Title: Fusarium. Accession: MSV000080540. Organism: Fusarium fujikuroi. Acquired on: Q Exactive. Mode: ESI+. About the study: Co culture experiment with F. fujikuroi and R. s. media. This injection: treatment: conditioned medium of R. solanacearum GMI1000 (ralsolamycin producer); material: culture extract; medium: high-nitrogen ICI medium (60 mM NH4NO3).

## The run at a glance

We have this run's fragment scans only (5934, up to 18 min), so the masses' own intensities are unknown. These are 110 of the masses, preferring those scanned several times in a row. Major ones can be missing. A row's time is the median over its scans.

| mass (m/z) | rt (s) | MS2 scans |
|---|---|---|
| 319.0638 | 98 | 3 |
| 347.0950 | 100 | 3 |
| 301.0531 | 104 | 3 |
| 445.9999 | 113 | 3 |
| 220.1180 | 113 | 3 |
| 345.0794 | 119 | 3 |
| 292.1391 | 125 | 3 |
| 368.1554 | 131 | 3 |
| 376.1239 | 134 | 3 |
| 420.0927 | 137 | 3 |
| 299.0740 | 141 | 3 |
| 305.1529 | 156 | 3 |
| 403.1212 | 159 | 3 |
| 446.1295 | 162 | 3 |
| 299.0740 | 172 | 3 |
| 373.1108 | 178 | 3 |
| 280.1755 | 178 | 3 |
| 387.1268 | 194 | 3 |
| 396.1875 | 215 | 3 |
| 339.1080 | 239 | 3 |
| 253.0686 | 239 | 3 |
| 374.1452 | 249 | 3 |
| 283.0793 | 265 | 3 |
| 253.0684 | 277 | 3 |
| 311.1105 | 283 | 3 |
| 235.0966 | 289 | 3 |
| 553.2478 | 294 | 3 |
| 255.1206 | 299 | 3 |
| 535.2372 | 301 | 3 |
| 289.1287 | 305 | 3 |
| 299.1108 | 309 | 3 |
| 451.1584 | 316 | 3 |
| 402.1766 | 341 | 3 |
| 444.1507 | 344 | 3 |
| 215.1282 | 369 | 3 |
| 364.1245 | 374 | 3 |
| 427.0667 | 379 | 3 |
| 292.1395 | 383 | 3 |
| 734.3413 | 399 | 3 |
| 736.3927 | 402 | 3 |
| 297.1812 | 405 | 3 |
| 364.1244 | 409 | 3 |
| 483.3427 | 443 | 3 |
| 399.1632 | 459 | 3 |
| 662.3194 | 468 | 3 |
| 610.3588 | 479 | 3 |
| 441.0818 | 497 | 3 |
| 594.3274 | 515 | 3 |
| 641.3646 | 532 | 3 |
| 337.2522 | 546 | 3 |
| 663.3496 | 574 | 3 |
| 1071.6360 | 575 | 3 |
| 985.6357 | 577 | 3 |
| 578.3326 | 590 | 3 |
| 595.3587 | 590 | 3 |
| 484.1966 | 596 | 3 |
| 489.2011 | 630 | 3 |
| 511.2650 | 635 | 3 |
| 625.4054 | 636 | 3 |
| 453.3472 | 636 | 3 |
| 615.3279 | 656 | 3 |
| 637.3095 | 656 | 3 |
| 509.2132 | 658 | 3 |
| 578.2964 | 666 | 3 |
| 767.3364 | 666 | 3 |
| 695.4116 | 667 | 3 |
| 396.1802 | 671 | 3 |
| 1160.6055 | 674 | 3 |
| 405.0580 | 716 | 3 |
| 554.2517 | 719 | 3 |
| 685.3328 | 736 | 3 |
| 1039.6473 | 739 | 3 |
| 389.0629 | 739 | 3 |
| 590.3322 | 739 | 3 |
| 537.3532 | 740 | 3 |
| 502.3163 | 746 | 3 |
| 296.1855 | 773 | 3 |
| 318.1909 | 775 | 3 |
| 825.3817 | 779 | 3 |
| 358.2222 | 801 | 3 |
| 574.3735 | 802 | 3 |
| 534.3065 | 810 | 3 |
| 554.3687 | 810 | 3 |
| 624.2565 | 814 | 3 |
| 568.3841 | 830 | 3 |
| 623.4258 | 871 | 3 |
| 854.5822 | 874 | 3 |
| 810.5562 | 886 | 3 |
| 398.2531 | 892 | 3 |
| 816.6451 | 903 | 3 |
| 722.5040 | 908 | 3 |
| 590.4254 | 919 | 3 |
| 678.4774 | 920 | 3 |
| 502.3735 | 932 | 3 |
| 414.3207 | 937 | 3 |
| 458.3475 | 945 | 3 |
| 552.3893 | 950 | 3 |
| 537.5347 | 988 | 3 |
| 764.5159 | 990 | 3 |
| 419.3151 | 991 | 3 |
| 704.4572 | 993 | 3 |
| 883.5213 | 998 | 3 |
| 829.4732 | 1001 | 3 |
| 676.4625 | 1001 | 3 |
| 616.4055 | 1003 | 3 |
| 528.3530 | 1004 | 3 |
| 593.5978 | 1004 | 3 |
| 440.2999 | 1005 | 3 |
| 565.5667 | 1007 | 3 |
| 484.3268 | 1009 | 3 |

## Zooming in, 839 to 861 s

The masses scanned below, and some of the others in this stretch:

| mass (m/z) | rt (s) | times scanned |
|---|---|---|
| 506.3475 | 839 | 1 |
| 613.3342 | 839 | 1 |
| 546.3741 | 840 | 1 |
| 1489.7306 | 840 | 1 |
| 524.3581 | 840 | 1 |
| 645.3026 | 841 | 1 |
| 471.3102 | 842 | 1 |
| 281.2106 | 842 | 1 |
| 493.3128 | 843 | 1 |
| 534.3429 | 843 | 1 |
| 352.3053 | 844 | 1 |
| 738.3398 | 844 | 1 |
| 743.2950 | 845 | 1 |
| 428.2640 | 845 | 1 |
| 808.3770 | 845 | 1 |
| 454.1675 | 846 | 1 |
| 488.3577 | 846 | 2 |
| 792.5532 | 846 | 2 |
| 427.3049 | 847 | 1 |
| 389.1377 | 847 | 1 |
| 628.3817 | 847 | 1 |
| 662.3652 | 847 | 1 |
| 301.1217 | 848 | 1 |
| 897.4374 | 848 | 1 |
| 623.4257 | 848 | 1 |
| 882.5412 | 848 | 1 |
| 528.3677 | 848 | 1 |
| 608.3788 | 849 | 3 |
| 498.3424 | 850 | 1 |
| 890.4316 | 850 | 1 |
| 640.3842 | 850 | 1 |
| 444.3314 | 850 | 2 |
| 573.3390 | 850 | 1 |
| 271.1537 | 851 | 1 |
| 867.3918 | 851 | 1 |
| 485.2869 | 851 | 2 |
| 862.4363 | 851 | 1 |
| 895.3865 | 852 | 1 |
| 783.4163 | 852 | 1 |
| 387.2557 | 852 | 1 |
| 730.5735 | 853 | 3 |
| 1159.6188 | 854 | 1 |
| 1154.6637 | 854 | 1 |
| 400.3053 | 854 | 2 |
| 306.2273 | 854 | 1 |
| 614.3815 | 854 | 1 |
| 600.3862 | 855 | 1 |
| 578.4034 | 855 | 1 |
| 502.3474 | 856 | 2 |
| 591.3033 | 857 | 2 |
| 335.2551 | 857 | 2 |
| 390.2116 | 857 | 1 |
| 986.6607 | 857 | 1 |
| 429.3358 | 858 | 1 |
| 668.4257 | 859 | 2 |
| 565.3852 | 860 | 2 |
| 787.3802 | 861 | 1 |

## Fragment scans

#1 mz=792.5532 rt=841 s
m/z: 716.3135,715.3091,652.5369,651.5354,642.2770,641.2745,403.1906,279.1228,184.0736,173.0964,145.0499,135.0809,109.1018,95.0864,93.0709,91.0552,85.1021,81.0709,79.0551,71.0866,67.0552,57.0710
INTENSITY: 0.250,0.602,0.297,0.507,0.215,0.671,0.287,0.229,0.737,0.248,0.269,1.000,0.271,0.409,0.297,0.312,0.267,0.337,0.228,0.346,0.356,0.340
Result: Composition C45H79NO8P+; not identified further. Likely class: Glycerophospholipids.
Assigned peaks: 57.0710 C4H9+; 67.0552 C5H7+; 71.0866 C5H11+; 79.0551 C6H7+; 81.0709 C6H9+; 85.1021 C6H13+; 91.0552 C7H7+; 93.0709 C7H9+; 95.0864 C7H11+; 109.1018 C8H13+; 135.0809 C9H11O+; 145.0499 C6H9O4+; 173.0964 C12H13O+; 184.0736 C5H15NO4P+; 279.1228 C15H19O5+

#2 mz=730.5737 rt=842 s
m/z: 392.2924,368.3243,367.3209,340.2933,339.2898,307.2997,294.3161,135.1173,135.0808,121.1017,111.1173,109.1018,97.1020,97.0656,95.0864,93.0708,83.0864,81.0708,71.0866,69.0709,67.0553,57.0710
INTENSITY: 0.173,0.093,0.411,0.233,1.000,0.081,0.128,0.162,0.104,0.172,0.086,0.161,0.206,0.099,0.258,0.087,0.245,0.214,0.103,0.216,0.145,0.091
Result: Composition C41H81NO7P+; not identified further. Likely class: Glycerophospholipids.
Assigned peaks: 57.0710 C4H9+; 67.0553 C5H7+; 69.0709 C5H9+; 71.0866 C5H11+; 81.0708 C6H9+; 83.0864 C6H11+; 93.0708 C7H9+; 95.0864 C7H11+; 97.0656 C6H9O+; 97.1020 C7H13+; 109.1018 C8H13+; 111.1173 C8H15+; 121.1017 C9H13+; 135.0808 C9H11O+; 135.1173 C10H15+; 294.3161 C20H40N+; 307.2997 C21H39O+; 339.2898 C21H39O3+; 367.3209 C23H43O3+; 392.2924 C20H43NO4P+

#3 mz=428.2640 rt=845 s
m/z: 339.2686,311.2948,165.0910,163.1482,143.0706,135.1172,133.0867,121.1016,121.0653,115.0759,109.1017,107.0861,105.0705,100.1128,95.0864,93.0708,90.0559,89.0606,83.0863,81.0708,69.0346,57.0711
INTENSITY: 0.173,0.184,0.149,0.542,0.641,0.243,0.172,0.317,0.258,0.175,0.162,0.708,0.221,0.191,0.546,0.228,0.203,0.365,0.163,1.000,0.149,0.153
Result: Composition C22H38NO7+; not identified further.
Assigned peaks: 57.0711 C4H9+; 69.0346 C4H5O+; 81.0708 C6H9+; 83.0863 C6H11+; 89.0606 C4H9O2+; 93.0708 C7H9+; 95.0864 C7H11+; 105.0705 C8H9+; 107.0861 C8H11+; 109.1017 C8H13+; 115.0759 C6H11O2+; 121.0653 C8H9O+; 121.1016 C9H13+; 133.0867 C6H13O3+; 135.1172 C10H15+; 163.1482 C12H19+; 165.0910 C10H13O2+

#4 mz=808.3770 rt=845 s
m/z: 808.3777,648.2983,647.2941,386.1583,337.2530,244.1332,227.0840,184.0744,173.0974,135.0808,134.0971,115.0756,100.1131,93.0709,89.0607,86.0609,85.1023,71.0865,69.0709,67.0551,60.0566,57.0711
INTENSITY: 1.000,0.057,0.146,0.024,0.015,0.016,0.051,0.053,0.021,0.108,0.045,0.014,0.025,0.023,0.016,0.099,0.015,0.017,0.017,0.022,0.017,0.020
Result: By mass alone: 135.0808 C9H11O+, 134.0971 C9H12N+, 115.0756 C6H11O2+, 100.1131 C6H14N+, 89.0607 C4H9O2+, 86.0609 C4H8NO+, 71.0865 C5H11+, 67.0551 C5H7+. No formula scored well. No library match.

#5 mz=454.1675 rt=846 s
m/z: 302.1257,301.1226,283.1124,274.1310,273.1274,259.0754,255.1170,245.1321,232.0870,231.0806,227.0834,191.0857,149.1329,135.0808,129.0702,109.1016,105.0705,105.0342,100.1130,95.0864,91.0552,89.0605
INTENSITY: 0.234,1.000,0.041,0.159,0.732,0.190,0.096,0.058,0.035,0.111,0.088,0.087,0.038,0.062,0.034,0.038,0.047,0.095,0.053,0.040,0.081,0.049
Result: By mass alone: 135.0808 C9H11O+, 100.1130 C6H14N+, 91.0552 C7H7+. Candidate ion formulas, none certain: C17H32N3O7S2+ 0.12. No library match.

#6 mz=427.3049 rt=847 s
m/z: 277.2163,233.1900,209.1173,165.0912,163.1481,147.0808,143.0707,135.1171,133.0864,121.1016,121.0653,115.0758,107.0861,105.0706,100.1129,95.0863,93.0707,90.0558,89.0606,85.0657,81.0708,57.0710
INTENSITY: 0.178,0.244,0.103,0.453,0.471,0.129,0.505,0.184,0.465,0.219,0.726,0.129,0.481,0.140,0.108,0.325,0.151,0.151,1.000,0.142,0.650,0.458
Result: C24H43O6+; most likely C24H42O6 as [M+H]+. No structure assigned.
Assigned peaks: 57.0710 C4H9+; 81.0708 C6H9+; 85.0657 C5H9O+; 93.0707 C7H9+; 95.0863 C7H11+; 105.0706 C8H9+; 107.0861 C8H11+; 115.0758 C6H11O2+; 121.0653 C8H9O+; 121.1016 C9H13+; 135.1171 C10H15+; 147.0808 C10H11O+; 163.1481 C12H19+; 165.0912 C10H13O2+; 209.1173 C12H17O3+; 233.1900 C16H25O+; 277.2163 C18H29O2+
Structure candidates for C24H42O6 [M+H]+, most likely first: CC(C)(C)CC(C)(C)c1ccc(OCCOCCOCCOCCOCCO)cc1 (43%); not listed (57%)

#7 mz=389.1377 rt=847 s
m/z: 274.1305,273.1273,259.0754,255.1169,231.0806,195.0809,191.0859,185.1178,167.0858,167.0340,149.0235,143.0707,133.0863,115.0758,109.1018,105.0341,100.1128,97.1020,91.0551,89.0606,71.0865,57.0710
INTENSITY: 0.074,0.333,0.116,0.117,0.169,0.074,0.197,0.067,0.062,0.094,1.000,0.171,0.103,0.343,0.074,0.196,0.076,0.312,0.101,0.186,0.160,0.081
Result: Candidate ion formulas, none certain: C24H21O5+ 0.72; C16H25N2O7S+ 0.14. Under C24H21O5+: fragments: 273.1273 C20H17O+, 259.0754 C18H11O2+, 255.1169 C20H15+, 231.0806 C17H11O+, 195.0809 C14H11O+, 191.0859 C15H11+, 167.0858 C13H11+, 167.0340 C8H7O4+, 149.0235 C8H5O3+, 115.0758 C6H11O2+, 109.1018 C8H13+, 105.0341 C7H5O+, 91.0551 C7H7+, 71.0865 C5H11+, 57.0710 C4H9+. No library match.

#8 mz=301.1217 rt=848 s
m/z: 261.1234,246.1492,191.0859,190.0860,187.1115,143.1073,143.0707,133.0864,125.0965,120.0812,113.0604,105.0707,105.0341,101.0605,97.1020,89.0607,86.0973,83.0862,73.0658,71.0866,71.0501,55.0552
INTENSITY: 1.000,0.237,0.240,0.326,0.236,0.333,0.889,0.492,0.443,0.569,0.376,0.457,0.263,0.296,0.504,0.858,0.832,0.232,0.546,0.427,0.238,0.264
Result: By mass alone: 143.1073 C8H15O2+, 133.0864 C6H13O3+, 125.0965 C8H13O+, 120.0812 C8H10N+, 113.0604 C6H9O2+, 105.0707 C8H9+, 101.0605 C5H9O2+, 97.1020 C7H13+, 89.0607 C4H9O2+, 86.0973 C5H12N+, 83.0862 C6H11+. No formula scored well. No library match.

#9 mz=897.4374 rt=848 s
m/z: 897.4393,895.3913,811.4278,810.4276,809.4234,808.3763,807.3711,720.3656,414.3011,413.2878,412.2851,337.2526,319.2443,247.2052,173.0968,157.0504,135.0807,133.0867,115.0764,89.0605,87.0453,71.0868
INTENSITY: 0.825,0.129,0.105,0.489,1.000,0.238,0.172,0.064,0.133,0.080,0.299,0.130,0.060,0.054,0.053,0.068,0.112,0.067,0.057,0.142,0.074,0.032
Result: By mass alone: 135.0807 C9H11O+, 133.0867 C6H13O3+, 115.0764 C6H11O2+, 89.0605 C4H9O2+. No formula scored well. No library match.

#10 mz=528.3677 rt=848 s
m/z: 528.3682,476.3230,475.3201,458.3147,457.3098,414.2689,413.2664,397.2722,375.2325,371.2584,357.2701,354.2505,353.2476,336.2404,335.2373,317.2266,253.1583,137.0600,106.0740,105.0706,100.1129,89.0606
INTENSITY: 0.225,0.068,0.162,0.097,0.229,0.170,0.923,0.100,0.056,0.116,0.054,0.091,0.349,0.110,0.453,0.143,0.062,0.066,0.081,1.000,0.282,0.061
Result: Composition C32H50NO5+; not identified further. Likely class: Steroids and steroid derivatives.
Assigned peaks: 105.0706 C8H9+; 137.0600 C8H9O2+; 335.2373 C24H31O+; 353.2476 C24H33O2+; 371.2584 C24H35O3+; 457.3098 C32H41O2+; 475.3201 C32H43O3+ (loss of 2 H2O + NH3); 528.3682 C32H50NO5+ (precursor)

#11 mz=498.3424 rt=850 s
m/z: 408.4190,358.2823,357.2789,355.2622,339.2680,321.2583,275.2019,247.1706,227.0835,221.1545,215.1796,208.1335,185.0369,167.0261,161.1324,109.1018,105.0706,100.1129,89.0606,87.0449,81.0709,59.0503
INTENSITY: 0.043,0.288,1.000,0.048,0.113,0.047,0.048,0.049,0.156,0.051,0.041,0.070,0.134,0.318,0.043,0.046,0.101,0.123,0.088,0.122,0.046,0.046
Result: C27H48NO7+; most likely C27H44O7 as [M+NH4]+. No structure assigned. Likely class: Steroids and steroid derivatives.
Assigned peaks: 59.0503 C3H7O+; 81.0709 C6H9+; 87.0449 C4H7O2+; 105.0706 C8H9+; 109.1018 C8H13+; 161.1324 C12H17+; 208.1335 C12H18NO2+; 215.1796 C16H23+; 221.1545 C14H21O2+; 247.1706 C16H23O2+; 275.2019 C18H27O2+; 321.2583 C24H33+; 339.2680 C24H35O+; 357.2789 C24H37O2+

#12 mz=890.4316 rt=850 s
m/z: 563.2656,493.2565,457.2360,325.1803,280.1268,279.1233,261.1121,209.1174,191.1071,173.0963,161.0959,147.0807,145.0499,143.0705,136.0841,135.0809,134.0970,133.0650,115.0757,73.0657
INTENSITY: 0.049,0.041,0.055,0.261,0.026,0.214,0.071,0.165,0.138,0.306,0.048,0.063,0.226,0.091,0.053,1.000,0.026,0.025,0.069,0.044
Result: By mass alone: 135.0809 C9H11O+, 115.0757 C6H11O2+. No formula scored well. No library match.

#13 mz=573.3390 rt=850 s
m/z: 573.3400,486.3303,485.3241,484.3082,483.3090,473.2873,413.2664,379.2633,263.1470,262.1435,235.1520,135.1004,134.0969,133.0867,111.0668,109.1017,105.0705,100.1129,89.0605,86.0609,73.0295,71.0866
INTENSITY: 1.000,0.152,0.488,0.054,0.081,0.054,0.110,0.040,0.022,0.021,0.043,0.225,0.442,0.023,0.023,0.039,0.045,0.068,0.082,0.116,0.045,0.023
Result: By mass alone: 134.0969 C9H12N+, 109.1017 C8H13+, 105.0705 C8H9+, 100.1129 C6H14N+, 89.0605 C4H9O2+, 86.0609 C4H8NO+. No formula scored well. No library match.

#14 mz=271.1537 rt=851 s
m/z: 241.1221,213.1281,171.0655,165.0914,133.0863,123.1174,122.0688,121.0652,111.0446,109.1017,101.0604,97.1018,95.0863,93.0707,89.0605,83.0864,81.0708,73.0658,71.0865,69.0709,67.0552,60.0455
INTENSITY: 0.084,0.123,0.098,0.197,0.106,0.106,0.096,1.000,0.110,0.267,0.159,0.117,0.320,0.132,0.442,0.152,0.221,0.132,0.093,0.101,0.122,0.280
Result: Composition C14H23O5+; not identified further. May be an in-source fragment.
Assigned peaks: 67.0552 C5H7+; 69.0709 C5H9+; 71.0865 C5H11+; 73.0658 C4H9O+; 81.0708 C6H9+; 83.0864 C6H11+; 89.0605 C4H9O2+; 93.0707 C7H9+; 95.0863 C7H11+; 97.1018 C7H13+; 101.0604 C5H9O2+; 109.1017 C8H13+; 111.0446 C6H7O2+; 121.0652 C8H9O+; 123.1174 C9H15+; 133.0863 C6H13O3+; 165.0914 C10H13O2+; 171.0655 C8H11O4+

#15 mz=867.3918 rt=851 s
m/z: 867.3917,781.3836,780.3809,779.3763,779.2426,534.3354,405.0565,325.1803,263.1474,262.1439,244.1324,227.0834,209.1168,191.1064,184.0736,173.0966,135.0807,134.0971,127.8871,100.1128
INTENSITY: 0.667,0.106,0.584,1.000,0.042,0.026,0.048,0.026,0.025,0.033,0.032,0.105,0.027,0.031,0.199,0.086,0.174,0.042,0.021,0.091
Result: By mass alone: 135.0807 C9H11O+, 100.1128 C6H14N+. No formula scored well. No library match.

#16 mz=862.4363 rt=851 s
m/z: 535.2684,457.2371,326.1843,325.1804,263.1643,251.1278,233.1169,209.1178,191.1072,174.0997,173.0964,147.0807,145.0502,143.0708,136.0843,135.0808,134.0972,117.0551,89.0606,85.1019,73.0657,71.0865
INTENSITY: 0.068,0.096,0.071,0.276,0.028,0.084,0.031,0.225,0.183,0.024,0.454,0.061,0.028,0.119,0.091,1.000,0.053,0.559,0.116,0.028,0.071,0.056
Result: By mass alone: 135.0808 C9H11O+, 134.0972 C9H12N+, 117.0551 C5H9O3+, 89.0606 C4H9O2+, 73.0657 C4H9O+. No formula scored well. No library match.

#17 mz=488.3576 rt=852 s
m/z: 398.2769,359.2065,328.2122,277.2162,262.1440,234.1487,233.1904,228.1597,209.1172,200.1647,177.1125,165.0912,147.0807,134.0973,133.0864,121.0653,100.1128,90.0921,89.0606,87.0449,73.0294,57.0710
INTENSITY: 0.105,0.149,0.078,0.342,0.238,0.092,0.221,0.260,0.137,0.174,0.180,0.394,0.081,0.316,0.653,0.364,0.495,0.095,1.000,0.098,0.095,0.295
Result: Composition C26H50NO7+; not identified further. Likely class: Benzene and substituted derivatives.
Assigned peaks: 57.0710 C4H9+; 73.0294 C3H5O2+; 87.0449 C4H7O2+; 121.0653 C8H9O+; 147.0807 C10H11O+; 165.0912 C10H13O2+; 200.1647 C11H22NO2+; 209.1172 C12H17O3+; 228.1597 C12H22NO3+; 233.1904 C16H25O+; 234.1487 C14H20NO2+; 262.1440 C15H20NO3+; 328.2122 C17H30NO5+; 359.2065 C18H31O7+

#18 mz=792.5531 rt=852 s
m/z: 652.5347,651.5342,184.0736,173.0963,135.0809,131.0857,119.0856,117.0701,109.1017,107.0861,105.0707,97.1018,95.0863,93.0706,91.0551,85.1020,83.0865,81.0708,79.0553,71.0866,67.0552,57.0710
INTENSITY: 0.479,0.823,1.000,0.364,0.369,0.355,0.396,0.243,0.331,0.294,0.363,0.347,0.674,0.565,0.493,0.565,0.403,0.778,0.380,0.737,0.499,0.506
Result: Composition C45H79NO8P+; not identified further. Likely class: Glycerophospholipids.
Assigned peaks: 57.0710 C4H9+; 67.0552 C5H7+; 71.0866 C5H11+; 79.0553 C6H7+; 81.0708 C6H9+; 83.0865 C6H11+; 85.1020 C6H13+; 91.0551 C7H7+; 93.0706 C7H9+; 95.0863 C7H11+; 97.1018 C7H13+; 105.0707 C8H9+; 107.0861 C8H11+; 109.1017 C8H13+; 117.0701 C9H9+; 119.0856 C9H11+; 131.0857 C10H11+; 135.0809 C9H11O+; 173.0963 C12H13O+; 184.0736 C5H15NO4P+; 652.5347 C42H70NO4+

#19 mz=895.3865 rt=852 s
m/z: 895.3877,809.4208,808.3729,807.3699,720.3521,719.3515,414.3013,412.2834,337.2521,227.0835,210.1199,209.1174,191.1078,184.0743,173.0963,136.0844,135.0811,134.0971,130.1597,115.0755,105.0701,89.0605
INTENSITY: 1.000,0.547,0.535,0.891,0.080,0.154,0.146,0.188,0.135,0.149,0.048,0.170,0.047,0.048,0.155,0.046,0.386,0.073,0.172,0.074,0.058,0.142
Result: By mass alone: 135.0811 C9H11O+, 134.0971 C9H12N+, 130.1597 C8H20N+, 115.0755 C6H11O2+, 105.0701 C8H9+, 89.0605 C4H9O2+. No formula scored well. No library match.

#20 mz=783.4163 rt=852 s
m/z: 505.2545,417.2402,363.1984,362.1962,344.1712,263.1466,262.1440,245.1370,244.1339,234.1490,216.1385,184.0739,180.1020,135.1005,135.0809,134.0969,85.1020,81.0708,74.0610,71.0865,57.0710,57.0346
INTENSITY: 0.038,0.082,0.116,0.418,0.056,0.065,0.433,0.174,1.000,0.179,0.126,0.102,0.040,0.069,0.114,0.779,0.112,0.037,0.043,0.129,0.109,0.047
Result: By mass alone: 135.0809 C9H11O+, 134.0969 C9H12N+, 85.1020 C6H13+. No formula scored well. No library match.

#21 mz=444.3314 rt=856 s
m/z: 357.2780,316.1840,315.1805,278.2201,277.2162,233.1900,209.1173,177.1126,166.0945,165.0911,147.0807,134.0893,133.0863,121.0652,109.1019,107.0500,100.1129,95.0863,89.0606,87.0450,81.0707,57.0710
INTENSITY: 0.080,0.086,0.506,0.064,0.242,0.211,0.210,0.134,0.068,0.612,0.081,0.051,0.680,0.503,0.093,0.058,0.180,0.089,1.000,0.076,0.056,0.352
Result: Elutes with scan 6, and the two masses fit one molecule, C24H42O6, as [M+H]+ there and [M+NH4]+ here. [M+NH4]+ of C24H42O6, probably CC(C)(C)CC(C)(C)c1ccc(OCCOCCOCCOCCOCCO)cc1. Likely class: Benzene and substituted derivatives.
Assigned peaks: 57.0710 C4H9+ (piece *C(C)(C)C); 81.0707 C6H9+; 87.0450 C4H7O2+; 95.0863 C7H11+; 107.0500 C7H7O+; 109.1019 C8H13+; 121.0652 C8H9O+; 147.0807 C10H11O+; 165.0911 C10H13O2+; 209.1173 C12H17O3+; 233.1900 C16H25O+ (piece *CCOc1ccc(C(C)(C)CC(C)(C)C)cc1); 315.1805 C16H27O6+ (piece *c1ccc(OCCOCCOCCOCCOCCO)cc1)
Structure candidates for C24H42O6 [M+NH4]+, most likely first: CC(C)(C)CC(C)(C)c1ccc(OCCOCCOCCOCCOCCO)cc1 (74%); not listed (26%)

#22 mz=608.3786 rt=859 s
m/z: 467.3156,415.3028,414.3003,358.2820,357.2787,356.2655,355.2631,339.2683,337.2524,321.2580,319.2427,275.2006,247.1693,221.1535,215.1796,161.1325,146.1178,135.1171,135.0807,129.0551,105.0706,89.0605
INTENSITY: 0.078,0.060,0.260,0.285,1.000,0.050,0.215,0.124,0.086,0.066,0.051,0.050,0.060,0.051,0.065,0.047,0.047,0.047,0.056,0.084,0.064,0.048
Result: C33H54NO9+; most likely C33H53NO9 as [M+H]+. No structure assigned. Likely class: Steroids and steroid derivatives.
Assigned peaks: 105.0706 C8H9+; 129.0551 C6H9O3+; 135.0807 C9H11O+; 135.1171 C10H15+; 146.1178 C7H16NO2+; 161.1325 C12H17+; 215.1796 C16H23+; 221.1535 C14H21O2+; 247.1693 C16H23O2+; 275.2006 C18H27O2+; 319.2427 C24H31+; 321.2580 C24H33+; 337.2524 C24H33O+; 339.2683 C24H35O+; 355.2631 C24H35O2+; 357.2787 C24H37O2+; 414.3003 C26H40NO3+; 467.3156 C30H43O4+

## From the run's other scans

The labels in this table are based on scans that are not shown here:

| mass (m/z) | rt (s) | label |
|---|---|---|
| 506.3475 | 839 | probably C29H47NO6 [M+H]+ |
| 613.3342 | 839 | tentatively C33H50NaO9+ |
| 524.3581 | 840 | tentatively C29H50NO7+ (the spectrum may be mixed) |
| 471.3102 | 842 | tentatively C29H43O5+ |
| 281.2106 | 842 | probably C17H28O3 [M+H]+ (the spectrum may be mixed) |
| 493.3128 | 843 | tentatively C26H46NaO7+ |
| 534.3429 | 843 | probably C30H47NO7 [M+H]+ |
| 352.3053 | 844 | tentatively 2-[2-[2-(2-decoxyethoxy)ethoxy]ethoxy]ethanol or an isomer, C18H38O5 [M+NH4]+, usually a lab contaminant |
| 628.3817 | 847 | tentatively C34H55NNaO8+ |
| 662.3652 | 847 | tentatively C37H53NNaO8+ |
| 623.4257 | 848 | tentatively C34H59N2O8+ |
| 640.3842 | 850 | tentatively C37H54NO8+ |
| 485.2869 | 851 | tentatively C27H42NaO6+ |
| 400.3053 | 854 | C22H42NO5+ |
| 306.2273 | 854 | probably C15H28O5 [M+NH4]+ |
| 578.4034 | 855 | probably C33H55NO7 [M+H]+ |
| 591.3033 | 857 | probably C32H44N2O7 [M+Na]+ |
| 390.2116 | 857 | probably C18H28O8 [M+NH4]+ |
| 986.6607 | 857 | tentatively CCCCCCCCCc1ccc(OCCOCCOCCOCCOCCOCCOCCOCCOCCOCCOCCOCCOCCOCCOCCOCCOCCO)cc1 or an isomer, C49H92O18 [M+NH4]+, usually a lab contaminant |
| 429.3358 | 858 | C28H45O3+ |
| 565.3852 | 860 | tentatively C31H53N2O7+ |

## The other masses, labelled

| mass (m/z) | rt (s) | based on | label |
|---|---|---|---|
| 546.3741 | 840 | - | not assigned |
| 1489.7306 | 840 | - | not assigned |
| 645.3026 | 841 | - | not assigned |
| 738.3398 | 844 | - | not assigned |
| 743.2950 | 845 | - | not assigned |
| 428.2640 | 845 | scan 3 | C22H38NO7+ |
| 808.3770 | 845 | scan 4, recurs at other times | not assigned (perhaps background, or a peak's tail) |
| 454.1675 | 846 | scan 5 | not assigned |
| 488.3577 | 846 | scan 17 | C26H50NO7+ |
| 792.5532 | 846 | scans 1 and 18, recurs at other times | C45H79NO8P+ (perhaps background, or a peak's tail) |
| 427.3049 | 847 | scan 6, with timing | probably [M+H]+ of the molecule that gives 444.3314 (likely CC(C)(C)CC(C)(C)c1ccc(OCCOCCOCCOCCOCCO)cc1), usually a lab contaminant |
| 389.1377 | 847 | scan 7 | not assigned |
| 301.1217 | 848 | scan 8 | not assigned |
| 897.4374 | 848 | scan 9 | not assigned |
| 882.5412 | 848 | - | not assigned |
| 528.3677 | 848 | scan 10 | C32H50NO5+ |
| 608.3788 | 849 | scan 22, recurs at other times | probably C33H53NO9 [M+H]+ (perhaps background, or a peak's tail) |
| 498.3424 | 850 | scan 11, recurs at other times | probably C27H44O7 [M+NH4]+ (perhaps background, or a peak's tail) |
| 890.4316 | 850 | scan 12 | not assigned |
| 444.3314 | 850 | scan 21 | likely CC(C)(C)CC(C)(C)c1ccc(OCCOCCOCCOCCOCCO)cc1, C24H42O6 [M+NH4]+, usually a lab contaminant |
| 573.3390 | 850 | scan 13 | not assigned |
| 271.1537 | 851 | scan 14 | C14H23O5+ |
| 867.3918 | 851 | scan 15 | not assigned |
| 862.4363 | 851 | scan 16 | not assigned |
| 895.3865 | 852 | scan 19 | not assigned |
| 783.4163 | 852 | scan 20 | not assigned |
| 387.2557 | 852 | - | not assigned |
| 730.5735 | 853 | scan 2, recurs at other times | C41H81NO7P+ (perhaps background, or a peak's tail) |
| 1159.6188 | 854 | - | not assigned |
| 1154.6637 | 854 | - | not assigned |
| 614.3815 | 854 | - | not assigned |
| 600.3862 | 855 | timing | probably [M+Na]+ of the molecule that gives 578.4034 (C33H55NO7) |
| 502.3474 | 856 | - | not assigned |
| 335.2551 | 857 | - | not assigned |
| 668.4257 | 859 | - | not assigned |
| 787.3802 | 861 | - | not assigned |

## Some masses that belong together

- At 850 s, 2 masses probably come from one molecule, likely CC(C)(C)CC(C)(C)c1ccc(OCCOCCOCCOCCOCCO)cc1 (C24H42O6), usually a lab contaminant: 444.3314 [M+NH4]+ and 427.3049 [M+H]+.
- At 855 s, 2 masses probably come from one molecule, C33H55NO7: 578.4034 [M+H]+ and 600.3862 [M+Na]+.